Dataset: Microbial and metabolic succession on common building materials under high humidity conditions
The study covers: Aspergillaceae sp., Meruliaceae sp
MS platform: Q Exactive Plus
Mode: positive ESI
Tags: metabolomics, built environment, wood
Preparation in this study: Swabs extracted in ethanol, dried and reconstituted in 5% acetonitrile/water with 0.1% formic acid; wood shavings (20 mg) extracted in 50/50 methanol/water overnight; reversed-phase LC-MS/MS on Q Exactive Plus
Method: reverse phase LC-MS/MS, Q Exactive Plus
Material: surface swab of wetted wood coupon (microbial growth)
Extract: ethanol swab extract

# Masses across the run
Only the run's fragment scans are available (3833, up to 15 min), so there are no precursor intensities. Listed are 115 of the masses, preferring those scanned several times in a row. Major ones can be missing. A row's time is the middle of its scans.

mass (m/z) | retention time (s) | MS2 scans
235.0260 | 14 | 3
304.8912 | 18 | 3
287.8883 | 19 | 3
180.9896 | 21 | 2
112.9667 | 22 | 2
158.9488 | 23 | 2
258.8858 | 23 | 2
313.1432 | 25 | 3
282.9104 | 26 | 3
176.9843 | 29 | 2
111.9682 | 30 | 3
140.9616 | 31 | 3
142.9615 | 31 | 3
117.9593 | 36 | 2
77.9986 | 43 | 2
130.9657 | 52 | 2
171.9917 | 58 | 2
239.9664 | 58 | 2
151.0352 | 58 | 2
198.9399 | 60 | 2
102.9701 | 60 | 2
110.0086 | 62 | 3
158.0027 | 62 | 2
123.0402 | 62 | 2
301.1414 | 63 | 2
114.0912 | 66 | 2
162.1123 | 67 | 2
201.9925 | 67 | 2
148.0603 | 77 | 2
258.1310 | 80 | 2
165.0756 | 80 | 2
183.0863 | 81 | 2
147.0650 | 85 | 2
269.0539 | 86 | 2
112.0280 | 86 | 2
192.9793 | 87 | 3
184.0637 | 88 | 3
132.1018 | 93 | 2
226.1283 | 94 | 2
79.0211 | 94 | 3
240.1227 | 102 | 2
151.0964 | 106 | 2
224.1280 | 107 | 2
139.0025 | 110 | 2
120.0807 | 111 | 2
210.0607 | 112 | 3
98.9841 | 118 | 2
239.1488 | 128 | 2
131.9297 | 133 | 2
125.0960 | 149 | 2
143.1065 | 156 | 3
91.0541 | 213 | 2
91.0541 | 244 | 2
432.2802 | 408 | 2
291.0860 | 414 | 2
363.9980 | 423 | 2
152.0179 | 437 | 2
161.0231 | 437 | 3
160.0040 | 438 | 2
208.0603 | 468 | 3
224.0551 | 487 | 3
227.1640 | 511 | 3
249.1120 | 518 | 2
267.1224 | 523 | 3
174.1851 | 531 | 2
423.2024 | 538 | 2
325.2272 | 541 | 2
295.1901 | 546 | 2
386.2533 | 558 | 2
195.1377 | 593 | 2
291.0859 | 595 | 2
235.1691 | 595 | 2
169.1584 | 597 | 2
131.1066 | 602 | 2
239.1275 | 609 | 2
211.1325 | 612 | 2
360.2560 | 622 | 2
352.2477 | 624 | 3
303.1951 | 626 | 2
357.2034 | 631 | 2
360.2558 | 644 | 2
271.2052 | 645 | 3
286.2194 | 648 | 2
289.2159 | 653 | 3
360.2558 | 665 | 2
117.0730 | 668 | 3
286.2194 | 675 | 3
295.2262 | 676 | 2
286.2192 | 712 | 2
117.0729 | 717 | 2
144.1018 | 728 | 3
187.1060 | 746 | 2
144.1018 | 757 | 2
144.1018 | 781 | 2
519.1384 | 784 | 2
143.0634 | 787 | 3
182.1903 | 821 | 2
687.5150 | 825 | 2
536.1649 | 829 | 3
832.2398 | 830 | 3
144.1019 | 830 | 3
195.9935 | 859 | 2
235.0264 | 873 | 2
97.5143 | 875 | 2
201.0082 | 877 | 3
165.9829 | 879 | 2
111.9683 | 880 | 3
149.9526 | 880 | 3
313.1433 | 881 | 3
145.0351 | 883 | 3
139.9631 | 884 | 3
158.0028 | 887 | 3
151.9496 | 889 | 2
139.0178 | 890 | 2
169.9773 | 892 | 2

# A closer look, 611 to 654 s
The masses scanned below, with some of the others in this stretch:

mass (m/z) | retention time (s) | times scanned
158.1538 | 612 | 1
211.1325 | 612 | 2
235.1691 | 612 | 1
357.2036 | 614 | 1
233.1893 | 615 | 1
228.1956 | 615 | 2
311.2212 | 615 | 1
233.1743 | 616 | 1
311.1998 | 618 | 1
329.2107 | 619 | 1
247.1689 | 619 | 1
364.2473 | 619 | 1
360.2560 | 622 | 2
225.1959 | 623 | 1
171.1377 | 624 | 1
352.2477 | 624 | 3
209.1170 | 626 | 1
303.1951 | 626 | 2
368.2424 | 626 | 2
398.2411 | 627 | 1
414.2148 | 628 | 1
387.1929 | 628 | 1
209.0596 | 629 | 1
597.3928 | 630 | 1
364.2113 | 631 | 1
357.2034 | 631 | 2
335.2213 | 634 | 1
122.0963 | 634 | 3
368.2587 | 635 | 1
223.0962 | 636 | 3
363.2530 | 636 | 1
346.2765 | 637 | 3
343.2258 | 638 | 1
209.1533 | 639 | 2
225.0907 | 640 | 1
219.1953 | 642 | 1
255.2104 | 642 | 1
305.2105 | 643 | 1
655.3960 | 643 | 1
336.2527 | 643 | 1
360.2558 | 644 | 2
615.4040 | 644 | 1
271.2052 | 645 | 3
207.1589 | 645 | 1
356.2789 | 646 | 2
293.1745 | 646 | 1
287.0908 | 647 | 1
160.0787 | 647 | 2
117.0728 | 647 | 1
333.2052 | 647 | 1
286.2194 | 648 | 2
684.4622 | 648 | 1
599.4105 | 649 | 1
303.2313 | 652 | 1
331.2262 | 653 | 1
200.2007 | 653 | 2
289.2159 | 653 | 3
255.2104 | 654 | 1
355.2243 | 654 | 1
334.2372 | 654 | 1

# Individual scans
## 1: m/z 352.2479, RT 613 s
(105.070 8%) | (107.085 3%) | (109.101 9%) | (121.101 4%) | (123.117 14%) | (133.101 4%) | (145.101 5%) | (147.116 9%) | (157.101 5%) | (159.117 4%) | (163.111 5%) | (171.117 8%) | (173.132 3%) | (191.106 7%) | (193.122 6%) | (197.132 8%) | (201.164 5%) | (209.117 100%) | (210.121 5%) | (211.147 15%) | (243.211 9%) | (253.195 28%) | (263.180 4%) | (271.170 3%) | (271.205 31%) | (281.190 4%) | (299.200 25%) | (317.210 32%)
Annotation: Likely formula C20H30O4 ([M+NH4]+, ion C20H34NO4+).
Peak formulas, by exact mass: m/z 105.070 C8H9+; m/z 109.101 C8H13+; m/z 123.117 C9H15+; m/z 145.101 C11H13+; m/z 147.116 C11H15+; m/z 157.101 C12H13+; m/z 163.111 C11H15O+ (C9H19NO3 lost); m/z 171.117 C13H15+; m/z 191.106 C12H15O2+ (C8H19NO2 lost); m/z 193.122 C12H17O2+ (C8H17NO2 lost); m/z 201.164 C15H21+ (C5H13NO4 lost); m/z 209.117 C12H17O3+ (C8H17NO lost); m/z 243.211 C18H27+ (C2H7NO4 lost); m/z 253.195 C19H25+; m/z 263.180 C20H23+; m/z 271.205 C19H27O+; m/z 299.200 C20H27O2+ (2 H2O + NH3 lost); m/z 317.210 C20H29O3+ (H2O + NH3 lost)

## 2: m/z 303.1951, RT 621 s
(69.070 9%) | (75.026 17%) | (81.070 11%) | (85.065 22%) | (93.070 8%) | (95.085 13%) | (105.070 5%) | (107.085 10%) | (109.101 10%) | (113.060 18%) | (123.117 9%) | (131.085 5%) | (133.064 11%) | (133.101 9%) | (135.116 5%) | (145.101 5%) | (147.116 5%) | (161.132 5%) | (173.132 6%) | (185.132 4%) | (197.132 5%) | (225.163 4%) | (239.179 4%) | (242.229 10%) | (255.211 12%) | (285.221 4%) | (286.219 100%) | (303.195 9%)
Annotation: The ion is C19H27O3+. Much of the strong signal is not assigned to this ion.

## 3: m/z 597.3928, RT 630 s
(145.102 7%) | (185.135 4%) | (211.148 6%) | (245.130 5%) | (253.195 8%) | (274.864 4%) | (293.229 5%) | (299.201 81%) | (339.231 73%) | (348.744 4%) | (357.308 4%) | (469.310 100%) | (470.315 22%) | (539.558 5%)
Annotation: Ion formula probably C40H53O4+.
Peak formulas, by exact mass: m/z 145.102 C11H13+; m/z 211.148 C16H19+; m/z 253.195 C19H25+; m/z 299.201 C20H27O2+; m/z 339.231 C23H31O2+; m/z 469.310 C33H41O2+ (C7H12O2 lost)

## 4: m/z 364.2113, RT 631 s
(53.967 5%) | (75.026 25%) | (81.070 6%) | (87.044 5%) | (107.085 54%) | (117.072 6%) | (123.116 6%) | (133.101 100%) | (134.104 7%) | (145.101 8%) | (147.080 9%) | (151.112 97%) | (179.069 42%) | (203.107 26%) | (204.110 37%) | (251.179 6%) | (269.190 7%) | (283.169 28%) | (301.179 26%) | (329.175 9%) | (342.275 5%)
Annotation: Ion formula probably C20H30NO5+.
Peak formulas, by exact mass: m/z 81.070 C6H9+; m/z 87.044 C4H7O2+; m/z 107.085 C8H11+; m/z 123.116 C9H15+; m/z 133.101 C10H13+; m/z 145.101 C11H13+; m/z 147.080 C10H11O+; m/z 151.112 C10H15O+; m/z 179.069 C10H11O3+ (C10H19NO2 lost); m/z 203.107 C13H15O2+ (C7H15NO3 lost); m/z 251.179 C19H23+; m/z 269.190 C19H25O+ (CH5NO4 lost); m/z 283.169 C19H23O2+; m/z 301.179 C19H25O3+ (CH5NO2 lost); m/z 329.175 C20H25O4+ (H2O + NH3 lost)

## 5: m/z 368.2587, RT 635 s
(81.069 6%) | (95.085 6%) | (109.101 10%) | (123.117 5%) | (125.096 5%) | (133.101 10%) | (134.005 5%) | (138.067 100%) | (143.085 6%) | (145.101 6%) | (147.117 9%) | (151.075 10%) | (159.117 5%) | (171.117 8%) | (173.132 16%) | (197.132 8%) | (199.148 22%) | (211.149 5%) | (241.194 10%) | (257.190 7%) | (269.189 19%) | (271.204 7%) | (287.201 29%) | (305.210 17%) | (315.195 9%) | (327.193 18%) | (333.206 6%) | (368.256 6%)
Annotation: Ion formula probably C24H34NO2+.
Peak formulas, by exact mass: m/z 81.069 C6H9+; m/z 95.085 C7H11+; m/z 109.101 C8H13+; m/z 123.117 C9H15+; m/z 125.096 C8H13O+; m/z 133.101 C10H13+; m/z 138.067 C8H10O2+•; m/z 143.085 C11H11+; m/z 145.101 C11H13+; m/z 147.117 C11H15+; m/z 151.075 C9H11O2+; m/z 159.117 C12H15+; m/z 171.117 C13H15+ (C11H19NO2 lost); m/z 173.132 C13H17+ (C11H17NO2 lost); m/z 197.132 C15H17+ (C9H17NO2 lost); m/z 199.148 C15H19+ (C9H15NO2 lost); m/z 241.194 C18H25+ (C6H9NO2 lost); m/z 257.190 C18H25O+ (C6H9NO lost); m/z 269.189 C19H25O+ (C5H9NO lost); m/z 271.204 C19H27O+ (C5H7NO lost); m/z 287.201 C19H27O2+ (C5H7N lost); m/z 368.256 C24H34NO2+ precursor

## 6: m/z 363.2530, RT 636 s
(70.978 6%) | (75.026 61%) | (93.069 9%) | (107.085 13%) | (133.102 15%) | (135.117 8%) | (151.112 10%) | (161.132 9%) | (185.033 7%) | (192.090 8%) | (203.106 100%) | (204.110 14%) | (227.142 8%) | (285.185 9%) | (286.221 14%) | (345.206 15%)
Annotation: Ion formula probably C22H35O4+.
Structure candidates for C22H34O4 [M+H]+, most likely first: CCCCCCCC(=O)CCC1C=CC(=O)C1CC=CCCCC(=O)O 0.13; not listed 0.87
Peak formulas, by exact mass: m/z 93.069 C7H9+; m/z 107.085 C8H11+; m/z 133.102 C10H13+; m/z 135.117 C10H15+; m/z 151.112 C10H15O+; m/z 161.132 C12H17+; m/z 203.106 C13H15O2+ (C9H20O2 lost); m/z 285.185 C19H25O2+

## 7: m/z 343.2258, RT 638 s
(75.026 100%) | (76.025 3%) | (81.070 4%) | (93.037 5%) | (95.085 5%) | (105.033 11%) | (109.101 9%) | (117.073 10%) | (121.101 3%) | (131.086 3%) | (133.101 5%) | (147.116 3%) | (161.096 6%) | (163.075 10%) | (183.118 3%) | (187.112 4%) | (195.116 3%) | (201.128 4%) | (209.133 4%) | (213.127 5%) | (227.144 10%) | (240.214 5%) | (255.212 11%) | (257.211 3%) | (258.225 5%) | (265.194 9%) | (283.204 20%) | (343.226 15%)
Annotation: Ion formula probably C22H31O3+. This ion alone may not settle the call. Much of the strong signal is not assigned to this ion.

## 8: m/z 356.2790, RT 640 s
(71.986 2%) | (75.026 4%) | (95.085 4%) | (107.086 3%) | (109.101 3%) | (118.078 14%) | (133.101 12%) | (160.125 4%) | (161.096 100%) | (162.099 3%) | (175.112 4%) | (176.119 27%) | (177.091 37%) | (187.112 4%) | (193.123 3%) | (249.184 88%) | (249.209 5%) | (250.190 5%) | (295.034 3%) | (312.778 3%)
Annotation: [M+NH4]+ of C20H34O4; best candidate, uncertain: 1,4-bis(2-tert-butylperoxypropan-2-yl)benzene, CC(C)(C)OOC(C)(C)c1ccc(C(C)(C)OOC(C)(C)C)cc1.
Structure candidates for C20H34O4 [M+NH4]+, most likely first: 1,4-bis(2-tert-butylperoxypropan-2-yl)benzene, CC(C)(C)OOC(C)(C)c1ccc(C(C)(C)OOC(C)(C)C)cc1 0.56; not listed 0.44
Peak formulas, by exact mass: m/z 118.078 C9H10+•; m/z 133.101 C10H13+; m/z 161.096 C11H13O+; m/z 175.112 C12H15O+; m/z 176.119 C12H16O+•; m/z 177.091 C11H13O2+

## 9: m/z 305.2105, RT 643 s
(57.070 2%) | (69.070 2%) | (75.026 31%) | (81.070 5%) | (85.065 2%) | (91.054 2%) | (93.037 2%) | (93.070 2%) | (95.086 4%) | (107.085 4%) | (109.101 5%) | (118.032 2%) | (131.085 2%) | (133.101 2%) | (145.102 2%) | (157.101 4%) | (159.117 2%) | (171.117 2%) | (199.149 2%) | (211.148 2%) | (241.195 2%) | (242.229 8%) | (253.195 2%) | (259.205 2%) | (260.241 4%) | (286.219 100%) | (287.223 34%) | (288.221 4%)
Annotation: Ion formula probably C19H29O3+. This ion alone may not settle the call. Much of the strong signal is not assigned to this ion.

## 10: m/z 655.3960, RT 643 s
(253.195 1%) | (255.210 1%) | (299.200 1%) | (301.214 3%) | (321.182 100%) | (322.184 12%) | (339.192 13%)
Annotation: Ion formula probably C40H56NaO6+.
Peak formulas, by exact mass: m/z 321.182 C20H26NaO2+; m/z 339.192 C20H28NaO3+

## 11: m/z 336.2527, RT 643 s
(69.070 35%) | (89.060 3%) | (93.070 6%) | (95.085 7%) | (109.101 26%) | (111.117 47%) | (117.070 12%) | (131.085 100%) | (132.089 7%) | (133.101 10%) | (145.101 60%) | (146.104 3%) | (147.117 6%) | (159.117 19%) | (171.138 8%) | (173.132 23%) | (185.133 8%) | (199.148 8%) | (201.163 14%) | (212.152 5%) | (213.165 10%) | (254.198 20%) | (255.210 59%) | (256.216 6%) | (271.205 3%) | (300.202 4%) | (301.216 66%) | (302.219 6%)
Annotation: Likely formula C20H30O3 ([M+NH4]+, ion C20H34NO3+).
Peak formulas, by exact mass: m/z 69.070 C5H9+; m/z 93.070 C7H9+; m/z 95.085 C7H11+; m/z 109.101 C8H13+; m/z 111.117 C8H15+; m/z 117.070 C9H9+; m/z 131.085 C10H11+; m/z 133.101 C10H13+; m/z 145.101 C11H13+ (C9H21NO3 lost); m/z 147.117 C11H15+ (C9H19NO3 lost); m/z 159.117 C12H15+ (C8H19NO3 lost); m/z 171.138 C10H19O2+ (C10H15NO lost); m/z 173.132 C13H17+ (C7H17NO3 lost); m/z 201.163 C15H21+ (C5H13NO3 lost); m/z 255.210 C19H27+; m/z 301.216 C20H29O2+ (H2O + NH3 lost)

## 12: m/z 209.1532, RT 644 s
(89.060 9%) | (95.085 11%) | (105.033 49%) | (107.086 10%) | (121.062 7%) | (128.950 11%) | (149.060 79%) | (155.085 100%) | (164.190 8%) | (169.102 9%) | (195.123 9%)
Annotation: Ion formula probably C13H21O2+. Much of the strong signal is not assigned to this ion.

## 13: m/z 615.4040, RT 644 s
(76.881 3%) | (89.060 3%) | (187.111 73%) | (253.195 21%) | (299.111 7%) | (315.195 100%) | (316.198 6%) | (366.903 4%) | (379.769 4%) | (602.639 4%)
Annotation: Formula candidates: C32H59N2O7S+, score 0.21.

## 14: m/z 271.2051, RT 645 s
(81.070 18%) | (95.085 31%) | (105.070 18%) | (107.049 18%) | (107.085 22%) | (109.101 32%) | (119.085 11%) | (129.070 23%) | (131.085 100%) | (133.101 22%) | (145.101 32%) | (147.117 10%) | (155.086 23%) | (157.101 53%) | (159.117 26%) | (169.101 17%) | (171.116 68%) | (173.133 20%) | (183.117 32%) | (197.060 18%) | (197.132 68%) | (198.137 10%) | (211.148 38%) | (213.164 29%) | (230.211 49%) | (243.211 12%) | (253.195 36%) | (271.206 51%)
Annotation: The ion is C19H27O+.
Peak formulas, by exact mass: m/z 81.070 C6H9+ (C13H18O lost); m/z 95.085 C7H11+ (C12H16O lost); m/z 105.070 C8H9+ (C11H18O lost); m/z 107.049 C7H7O+ (C12H20 lost); m/z 107.085 C8H11+ (C11H16O lost); m/z 109.101 C8H13+ (C11H14O lost); m/z 119.085 C9H11+ (C10H16O lost); m/z 129.070 C10H9+ (C9H18O lost); m/z 131.085 C10H11+ (C9H16O lost); m/z 133.101 C10H13+ (C9H14O lost); m/z 145.101 C11H13+ (C8H14O lost); m/z 147.117 C11H15+ (C8H12O lost); m/z 155.086 C12H11+ (C7H16O lost); m/z 157.101 C12H13+ (C7H14O lost); m/z 159.117 C12H15+ (C7H12O lost); m/z 169.101 C13H13+ (C6H14O lost); m/z 171.116 C13H15+ (C6H12O lost); m/z 173.133 C13H17+ (C6H10O lost); m/z 183.117 C14H15+ (C5H12O lost); m/z 197.132 C15H17+ (C4H10O lost); m/z 211.148 C16H19+ (C3H8O lost); m/z 213.164 C16H21+ (C3H6O lost); m/z 243.211 C18H27+ (CO lost); m/z 253.195 C19H25+ (H2O lost); m/z 271.206 C19H27O+ precursor

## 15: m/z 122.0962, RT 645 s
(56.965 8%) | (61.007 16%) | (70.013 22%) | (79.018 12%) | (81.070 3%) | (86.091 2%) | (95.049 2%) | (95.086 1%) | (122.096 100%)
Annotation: Ion formula probably C8H12N+. May be an in-source fragment.

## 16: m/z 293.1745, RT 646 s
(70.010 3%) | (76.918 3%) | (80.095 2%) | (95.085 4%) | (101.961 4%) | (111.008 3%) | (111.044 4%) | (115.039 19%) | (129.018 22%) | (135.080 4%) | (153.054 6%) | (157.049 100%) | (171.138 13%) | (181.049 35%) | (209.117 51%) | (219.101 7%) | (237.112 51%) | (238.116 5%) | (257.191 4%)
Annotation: The ion is C17H25O4+.
Peak formulas, by exact mass: m/z 95.085 C7H11+ (C10H14O4 lost); m/z 115.039 C5H7O3+ (C12H18O lost); m/z 129.018 C5H5O4+ (C12H20 lost); m/z 153.054 C8H9O3+ (C9H16O lost); m/z 157.049 C7H9O4+ (C10H16 lost); m/z 171.138 C10H19O2+ (C7H6O2 lost); m/z 181.049 C9H9O4+ (C8H16 lost); m/z 209.117 C12H17O3+ (C5H8O lost); m/z 219.101 C13H15O3+ (C4H10O lost); m/z 237.112 C13H17O4+ (C4H8 lost)

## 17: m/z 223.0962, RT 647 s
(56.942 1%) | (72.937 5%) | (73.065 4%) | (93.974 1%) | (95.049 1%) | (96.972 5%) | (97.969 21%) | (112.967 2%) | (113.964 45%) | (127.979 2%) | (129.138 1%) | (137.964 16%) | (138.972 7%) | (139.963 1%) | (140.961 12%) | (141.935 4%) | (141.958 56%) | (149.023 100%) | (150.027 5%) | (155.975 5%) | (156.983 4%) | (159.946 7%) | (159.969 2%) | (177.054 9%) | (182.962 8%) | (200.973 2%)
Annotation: [M+H]+ of C12H14O4; best candidate, uncertain: Diethyl phthalate, CCOC(=O)c1ccccc1C(=O)OCC. Much of the strong signal is not assigned to this ion.

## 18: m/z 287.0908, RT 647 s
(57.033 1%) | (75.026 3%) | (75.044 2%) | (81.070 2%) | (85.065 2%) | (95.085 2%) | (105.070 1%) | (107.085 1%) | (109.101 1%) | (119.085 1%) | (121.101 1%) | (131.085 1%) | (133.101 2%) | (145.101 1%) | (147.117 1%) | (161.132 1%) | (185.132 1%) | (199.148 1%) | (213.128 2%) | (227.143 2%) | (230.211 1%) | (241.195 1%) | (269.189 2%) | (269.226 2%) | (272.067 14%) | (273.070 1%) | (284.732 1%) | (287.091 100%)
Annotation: Ion formula probably C16H15O5+.
Structure candidates for C16H14O5 [M+H]+, most likely first: Heminigerone, COc1cc(OC)c2c(O)c3c(=O)cc(C)oc3cc2c1 0.06; 3-hydroxy-8,10-dimethoxy-1-methylbenzo[c]chromen-6-one, COc1cc(OC)c2c(c1)c(=O)oc1cc(O)cc(C)c12 0.05; Lichexanthone, COc1cc(C)c2c(=O)c3c(O)cc(OC)cc3oc2c1 0.04; Flavasperone, COc1cc(OC)c2c(c1)cc(O)c1c(=O)cc(C)oc12 0.03; not listed 0.82
Peak formulas, by exact mass: m/z 57.033 C3H5O+; m/z 75.044 C3H7O2+; m/z 81.070 C6H9+; m/z 85.065 C5H9O+; m/z 105.070 C8H9+ (C8H6O5 lost); m/z 107.085 C8H11+ (C8H4O5 lost); m/z 119.085 C9H11+ (C7H4O5 lost); m/z 131.085 C10H11+ (C6H4O5 lost); m/z 272.067 C15H12O5+•; m/z 287.091 C16H15O5+ precursor

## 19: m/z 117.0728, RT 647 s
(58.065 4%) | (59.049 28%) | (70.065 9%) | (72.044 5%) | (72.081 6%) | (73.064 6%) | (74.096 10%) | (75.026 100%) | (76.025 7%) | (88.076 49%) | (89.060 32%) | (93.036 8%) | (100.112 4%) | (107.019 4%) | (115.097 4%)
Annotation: Losses from the precursor: C3H6 to 75.026.

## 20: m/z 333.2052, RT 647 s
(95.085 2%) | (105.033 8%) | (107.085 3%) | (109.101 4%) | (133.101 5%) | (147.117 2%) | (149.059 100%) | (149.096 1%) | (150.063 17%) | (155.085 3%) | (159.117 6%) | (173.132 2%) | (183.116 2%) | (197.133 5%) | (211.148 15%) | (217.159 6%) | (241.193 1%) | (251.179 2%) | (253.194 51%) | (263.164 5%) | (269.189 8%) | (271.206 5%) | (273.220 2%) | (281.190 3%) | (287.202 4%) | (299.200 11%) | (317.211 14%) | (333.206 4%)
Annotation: Ion formula probably C20H29O4+.
Peak formulas, by exact mass: m/z 105.033 C7H5O+; m/z 133.101 C10H13+; m/z 149.059 C9H9O2+ (C11H20O2 lost); m/z 159.117 C12H15+ (C8H14O4 lost); m/z 197.133 C15H17+ (C5H12O4 lost); m/z 211.148 C16H19+ (C4H10O4 lost); m/z 217.159 C15H21O+ (C5H8O3 lost); m/z 253.194 C19H25+ (CH4O4 lost); m/z 263.164 C16H23O3+ (C4H6O lost); m/z 269.189 C19H25O+ (CH2O2 + H2O lost); m/z 271.206 C19H27O+ (CH2O3 lost); m/z 287.202 C19H27O2+ (CH2O2 lost); m/z 333.206 C20H29O4+ precursor

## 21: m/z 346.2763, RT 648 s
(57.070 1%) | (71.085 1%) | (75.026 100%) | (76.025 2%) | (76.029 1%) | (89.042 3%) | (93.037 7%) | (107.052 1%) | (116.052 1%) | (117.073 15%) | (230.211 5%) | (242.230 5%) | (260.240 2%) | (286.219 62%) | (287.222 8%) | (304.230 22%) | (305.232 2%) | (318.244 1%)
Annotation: Losses from the precursor: C3H6 to 304.230. Formula candidates: C19H40NO2S+, score 0.19.

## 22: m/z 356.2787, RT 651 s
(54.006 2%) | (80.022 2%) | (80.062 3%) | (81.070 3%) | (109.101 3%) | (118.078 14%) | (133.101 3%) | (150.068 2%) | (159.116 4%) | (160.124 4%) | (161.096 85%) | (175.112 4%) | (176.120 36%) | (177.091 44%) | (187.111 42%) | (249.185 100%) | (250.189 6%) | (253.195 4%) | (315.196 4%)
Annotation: Ion formula probably C20H38NO4+.
Peak formulas, by exact mass: m/z 118.078 C9H10+•; m/z 159.116 C12H15+; m/z 161.096 C11H13O+; m/z 176.120 C12H16O+•; m/z 177.091 C11H13O2+; m/z 187.111 C13H15O+

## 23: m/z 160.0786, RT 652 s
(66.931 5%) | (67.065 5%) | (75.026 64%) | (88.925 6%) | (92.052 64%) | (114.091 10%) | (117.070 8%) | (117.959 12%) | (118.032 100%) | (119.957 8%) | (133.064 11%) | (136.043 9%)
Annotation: Ion formula probably C7H14NOS+.
Peak formulas, by exact mass: m/z 75.026 C3H7S+ (C4H7NO lost); m/z 92.052 C3H10NS+ (C4H4O lost); m/z 114.091 C6H12NO+ (CH2S lost); m/z 118.032 C4H8NOS+ (C3H6 lost)

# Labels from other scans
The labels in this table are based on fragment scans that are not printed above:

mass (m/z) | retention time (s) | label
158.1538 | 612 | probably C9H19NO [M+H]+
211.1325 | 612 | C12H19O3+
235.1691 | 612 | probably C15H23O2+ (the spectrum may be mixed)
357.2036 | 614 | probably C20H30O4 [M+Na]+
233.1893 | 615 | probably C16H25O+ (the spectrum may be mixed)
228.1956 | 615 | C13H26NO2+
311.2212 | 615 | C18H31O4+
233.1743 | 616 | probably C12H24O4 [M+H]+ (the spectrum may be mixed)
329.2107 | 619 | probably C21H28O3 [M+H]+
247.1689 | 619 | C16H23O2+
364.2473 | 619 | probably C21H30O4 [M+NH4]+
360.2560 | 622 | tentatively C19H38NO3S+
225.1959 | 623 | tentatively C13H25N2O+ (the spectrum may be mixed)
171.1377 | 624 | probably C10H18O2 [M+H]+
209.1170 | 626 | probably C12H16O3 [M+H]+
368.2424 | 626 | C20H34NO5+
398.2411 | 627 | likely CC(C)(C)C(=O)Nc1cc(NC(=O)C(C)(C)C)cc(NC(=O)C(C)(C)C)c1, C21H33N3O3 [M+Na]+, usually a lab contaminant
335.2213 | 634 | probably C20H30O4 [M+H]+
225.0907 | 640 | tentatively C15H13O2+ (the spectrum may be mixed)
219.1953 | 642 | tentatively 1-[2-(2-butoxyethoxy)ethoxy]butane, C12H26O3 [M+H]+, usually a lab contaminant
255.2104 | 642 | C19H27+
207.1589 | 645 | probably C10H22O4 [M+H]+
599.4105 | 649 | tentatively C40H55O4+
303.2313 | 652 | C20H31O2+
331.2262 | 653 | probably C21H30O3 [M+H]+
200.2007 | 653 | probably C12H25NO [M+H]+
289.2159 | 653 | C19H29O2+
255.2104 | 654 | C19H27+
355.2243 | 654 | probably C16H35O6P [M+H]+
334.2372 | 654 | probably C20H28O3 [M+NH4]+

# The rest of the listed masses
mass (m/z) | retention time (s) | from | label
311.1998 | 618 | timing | probably [M+H-H2O]+ of the molecule that gives 329.2107 (C21H28O3)
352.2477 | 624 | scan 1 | probably C20H30O4 [M+NH4]+
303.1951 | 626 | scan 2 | probably C19H27O3+ (the spectrum may be mixed)
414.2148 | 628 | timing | probably [M+K]+ of the molecule that gives 398.2411 (C21H33N3O3), usually a lab contaminant
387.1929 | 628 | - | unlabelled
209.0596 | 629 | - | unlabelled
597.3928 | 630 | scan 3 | tentatively C40H53O4+
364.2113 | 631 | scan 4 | tentatively C20H30NO5+
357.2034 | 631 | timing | probably [M+Na]+ of the molecule that gives 335.2213 (C20H30O4)
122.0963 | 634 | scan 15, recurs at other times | tentatively C8H12N+ (perhaps background, or a peak's tail)
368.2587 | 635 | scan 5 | tentatively C24H34NO2+
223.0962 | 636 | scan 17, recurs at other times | tentatively Diethyl phthalate, C12H14O4 [M+H]+ (the spectrum may be mixed), usually a lab contaminant (perhaps background, or a peak's tail)
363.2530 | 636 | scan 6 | tentatively C22H35O4+
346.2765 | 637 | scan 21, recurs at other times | unlabelled (perhaps background, or a peak's tail)
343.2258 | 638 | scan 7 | tentatively C22H31O3+ (the spectrum may be mixed)
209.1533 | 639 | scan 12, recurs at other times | tentatively C13H21O2+ (the spectrum may be mixed) (perhaps background, or a peak's tail)
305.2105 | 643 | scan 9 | tentatively C19H29O3+ (the spectrum may be mixed)
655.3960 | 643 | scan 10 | tentatively C40H56NaO6+
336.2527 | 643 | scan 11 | probably C20H30O3 [M+NH4]+
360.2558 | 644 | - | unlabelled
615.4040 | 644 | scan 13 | unlabelled
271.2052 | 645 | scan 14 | C19H27O+
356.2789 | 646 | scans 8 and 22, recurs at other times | tentatively 1,4-bis(2-tert-butylperoxypropan-2-yl)benzene, C20H34O4 [M+NH4]+, usually a lab contaminant (perhaps background, or a peak's tail)
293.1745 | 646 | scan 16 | C17H25O4+
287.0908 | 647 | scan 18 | tentatively C16H15O5+
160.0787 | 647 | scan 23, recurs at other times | tentatively C7H14NOS+ (perhaps background, or a peak's tail)
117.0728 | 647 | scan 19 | unlabelled
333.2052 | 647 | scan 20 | tentatively C20H29O4+
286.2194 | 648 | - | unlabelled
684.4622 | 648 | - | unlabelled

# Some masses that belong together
- At 619 s, 2 masses probably come from one molecule, C21H28O3: 329.2107 [M+H]+ and 311.1998 [M+H-H2O]+.
- At 627 s, 2 masses probably come from one molecule, likely CC(C)(C)C(=O)Nc1cc(NC(=O)C(C)(C)C)cc(NC(=O)C(C)(C)C)c1 (C21H33N3O3), usually a lab contaminant: 398.2411 [M+Na]+ and 414.2148 [M+K]+.
- At 634 s, 2 masses probably come from one molecule, C20H30O4: 335.2213 [M+H]+ and 357.2034 [M+Na]+.